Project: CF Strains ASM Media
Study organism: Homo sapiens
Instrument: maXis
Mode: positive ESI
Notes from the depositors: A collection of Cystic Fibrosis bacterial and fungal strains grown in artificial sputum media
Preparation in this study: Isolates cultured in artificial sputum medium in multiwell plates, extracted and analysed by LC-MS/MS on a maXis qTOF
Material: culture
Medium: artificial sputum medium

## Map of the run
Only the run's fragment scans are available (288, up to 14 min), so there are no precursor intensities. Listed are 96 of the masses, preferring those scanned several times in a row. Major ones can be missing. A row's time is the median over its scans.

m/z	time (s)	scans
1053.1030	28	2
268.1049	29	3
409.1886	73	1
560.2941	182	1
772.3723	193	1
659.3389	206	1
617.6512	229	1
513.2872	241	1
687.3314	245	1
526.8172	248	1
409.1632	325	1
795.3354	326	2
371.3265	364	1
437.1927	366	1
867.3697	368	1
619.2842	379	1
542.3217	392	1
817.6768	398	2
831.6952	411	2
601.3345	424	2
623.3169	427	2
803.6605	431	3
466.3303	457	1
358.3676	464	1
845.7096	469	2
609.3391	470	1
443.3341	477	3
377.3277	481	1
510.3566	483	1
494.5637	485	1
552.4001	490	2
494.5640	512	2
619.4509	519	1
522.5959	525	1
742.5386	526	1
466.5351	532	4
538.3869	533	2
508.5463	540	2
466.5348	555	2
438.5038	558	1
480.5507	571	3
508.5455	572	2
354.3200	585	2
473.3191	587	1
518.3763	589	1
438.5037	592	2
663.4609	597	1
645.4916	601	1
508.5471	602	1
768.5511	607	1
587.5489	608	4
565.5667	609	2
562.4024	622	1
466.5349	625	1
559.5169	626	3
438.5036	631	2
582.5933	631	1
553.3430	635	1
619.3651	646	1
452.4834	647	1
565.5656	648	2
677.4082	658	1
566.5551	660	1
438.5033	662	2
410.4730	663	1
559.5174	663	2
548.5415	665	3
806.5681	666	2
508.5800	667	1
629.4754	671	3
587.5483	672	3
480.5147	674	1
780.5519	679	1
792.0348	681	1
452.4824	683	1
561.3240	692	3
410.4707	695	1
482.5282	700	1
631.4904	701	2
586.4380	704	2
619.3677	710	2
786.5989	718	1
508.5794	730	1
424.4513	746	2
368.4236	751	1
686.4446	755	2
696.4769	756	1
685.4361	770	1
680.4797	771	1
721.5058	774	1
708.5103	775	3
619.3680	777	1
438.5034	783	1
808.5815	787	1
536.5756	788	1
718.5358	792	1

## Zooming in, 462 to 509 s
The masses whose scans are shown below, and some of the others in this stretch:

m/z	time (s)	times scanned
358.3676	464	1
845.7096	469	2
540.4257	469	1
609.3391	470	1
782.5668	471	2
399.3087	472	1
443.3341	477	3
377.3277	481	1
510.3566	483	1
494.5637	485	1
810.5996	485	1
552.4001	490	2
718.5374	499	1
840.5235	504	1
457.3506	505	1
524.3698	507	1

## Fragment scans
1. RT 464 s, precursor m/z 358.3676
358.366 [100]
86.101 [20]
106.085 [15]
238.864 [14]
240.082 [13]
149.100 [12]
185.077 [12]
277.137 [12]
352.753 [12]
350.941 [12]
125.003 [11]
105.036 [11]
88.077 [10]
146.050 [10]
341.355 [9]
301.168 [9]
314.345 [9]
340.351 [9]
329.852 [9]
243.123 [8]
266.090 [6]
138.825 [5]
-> Tentative composition C22H48NO2+. This scan alone may not settle the call. Some main peaks are unassigned, so the spectrum may be mixed.

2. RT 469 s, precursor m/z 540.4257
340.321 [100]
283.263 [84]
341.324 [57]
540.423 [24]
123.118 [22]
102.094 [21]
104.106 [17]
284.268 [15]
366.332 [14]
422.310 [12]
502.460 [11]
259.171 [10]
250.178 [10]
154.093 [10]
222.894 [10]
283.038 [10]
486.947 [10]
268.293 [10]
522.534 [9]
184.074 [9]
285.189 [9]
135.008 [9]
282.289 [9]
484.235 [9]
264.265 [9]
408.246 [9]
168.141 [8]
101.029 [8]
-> Tentative composition C31H58NO6+. (p = 0.81).
Assigned peaks: m/z 104.106 C5H14NO+; m/z 123.118 C9H15+; m/z 259.171 C17H23O2+; m/z 283.263 C18H35O2+; m/z 340.321 C21H42NO2+; m/z 540.423 precursor

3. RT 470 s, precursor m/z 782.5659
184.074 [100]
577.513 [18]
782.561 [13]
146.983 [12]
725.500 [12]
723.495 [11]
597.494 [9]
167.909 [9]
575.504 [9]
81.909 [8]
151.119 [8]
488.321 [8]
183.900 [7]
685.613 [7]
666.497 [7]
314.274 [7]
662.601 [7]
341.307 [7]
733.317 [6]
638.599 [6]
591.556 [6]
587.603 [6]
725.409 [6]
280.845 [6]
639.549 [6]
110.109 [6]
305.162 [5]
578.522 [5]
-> Likely the lipid PC 36:4 (C44H80NO8P, [M+H]+). (p = 0.85).
Assigned peaks: m/z 146.983 C4H4O4P+; m/z 184.074 C5H15NO4P+; m/z 575.504 C37H67O4+; m/z 639.549 C39H76O4P+; m/z 723.495 C41H72O8P+ (loss of C3H9N); m/z 782.561 precursor

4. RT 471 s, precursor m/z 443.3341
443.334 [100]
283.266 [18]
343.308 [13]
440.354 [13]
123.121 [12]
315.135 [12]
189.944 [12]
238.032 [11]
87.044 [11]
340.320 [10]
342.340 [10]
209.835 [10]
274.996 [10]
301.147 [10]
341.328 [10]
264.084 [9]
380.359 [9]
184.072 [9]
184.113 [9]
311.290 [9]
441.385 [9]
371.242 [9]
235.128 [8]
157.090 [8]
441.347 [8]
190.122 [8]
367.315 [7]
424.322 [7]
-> Precursor loses C5H8O4 to 311.290. Small ions: 87.044 C4H7O2+.

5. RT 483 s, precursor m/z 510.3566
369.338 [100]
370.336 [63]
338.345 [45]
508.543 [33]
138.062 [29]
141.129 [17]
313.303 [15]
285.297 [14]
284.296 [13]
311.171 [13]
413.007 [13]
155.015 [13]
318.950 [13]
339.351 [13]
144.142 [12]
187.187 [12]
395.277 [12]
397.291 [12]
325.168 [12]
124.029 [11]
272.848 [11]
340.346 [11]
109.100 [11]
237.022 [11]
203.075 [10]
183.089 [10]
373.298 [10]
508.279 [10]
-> Tentative composition C25H53NO7P+.

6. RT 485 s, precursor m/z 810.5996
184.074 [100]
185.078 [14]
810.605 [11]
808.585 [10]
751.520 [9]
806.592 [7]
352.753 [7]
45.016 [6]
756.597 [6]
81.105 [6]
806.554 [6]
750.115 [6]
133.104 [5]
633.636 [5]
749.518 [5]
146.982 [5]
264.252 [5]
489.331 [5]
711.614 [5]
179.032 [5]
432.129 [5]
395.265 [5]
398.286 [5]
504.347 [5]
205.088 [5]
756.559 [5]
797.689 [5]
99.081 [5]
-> Likely the lipid PC 38:4 (C46H84NO8P, [M+H]+). (p = 0.78).
Assigned peaks: m/z 99.081 C6H11O+; m/z 398.286 C29H36N+; m/z 489.331 C26H50O6P+; m/z 504.347 C26H51NO6P+; m/z 756.559 C42H79NO8P+ (loss of C4H6); m/z 756.597 C43H83NO7P+ (loss of C3H2O); m/z 810.605 precursor

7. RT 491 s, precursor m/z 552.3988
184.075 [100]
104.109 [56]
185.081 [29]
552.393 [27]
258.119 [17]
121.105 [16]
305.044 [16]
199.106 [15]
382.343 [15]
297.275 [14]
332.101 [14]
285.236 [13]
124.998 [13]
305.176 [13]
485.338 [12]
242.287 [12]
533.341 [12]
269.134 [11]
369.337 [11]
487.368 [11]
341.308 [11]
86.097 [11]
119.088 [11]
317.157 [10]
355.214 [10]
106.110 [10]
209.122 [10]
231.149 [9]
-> Composition C28H59NO7P+; not identified further. This scan alone may not settle the call.

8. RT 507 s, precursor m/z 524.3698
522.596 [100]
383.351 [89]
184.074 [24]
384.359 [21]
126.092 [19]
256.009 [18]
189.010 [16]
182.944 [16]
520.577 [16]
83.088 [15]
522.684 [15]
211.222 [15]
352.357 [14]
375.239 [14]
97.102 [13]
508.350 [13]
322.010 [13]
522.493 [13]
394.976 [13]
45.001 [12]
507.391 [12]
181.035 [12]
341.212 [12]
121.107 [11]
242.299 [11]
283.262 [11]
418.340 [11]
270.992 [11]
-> Tentative composition C26H55NO7P+.

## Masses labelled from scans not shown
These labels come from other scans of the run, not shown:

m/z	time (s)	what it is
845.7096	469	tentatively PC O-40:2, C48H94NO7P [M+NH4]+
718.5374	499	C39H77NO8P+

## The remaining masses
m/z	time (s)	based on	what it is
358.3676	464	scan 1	tentatively C22H48NO2+ (the spectrum may be mixed)
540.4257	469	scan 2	tentatively C31H58NO6+
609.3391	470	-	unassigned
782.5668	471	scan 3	likely PC 36:4, C44H80NO8P [M+H]+
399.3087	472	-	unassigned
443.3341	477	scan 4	unassigned
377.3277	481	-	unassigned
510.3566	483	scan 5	tentatively C25H53NO7P+
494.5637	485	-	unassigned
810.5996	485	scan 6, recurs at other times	likely PC 38:4, C46H84NO8P [M+H]+ (perhaps background, or a peak's tail)
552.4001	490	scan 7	probably C28H59NO7P+
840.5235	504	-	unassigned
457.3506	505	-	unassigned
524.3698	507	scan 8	tentatively C26H55NO7P+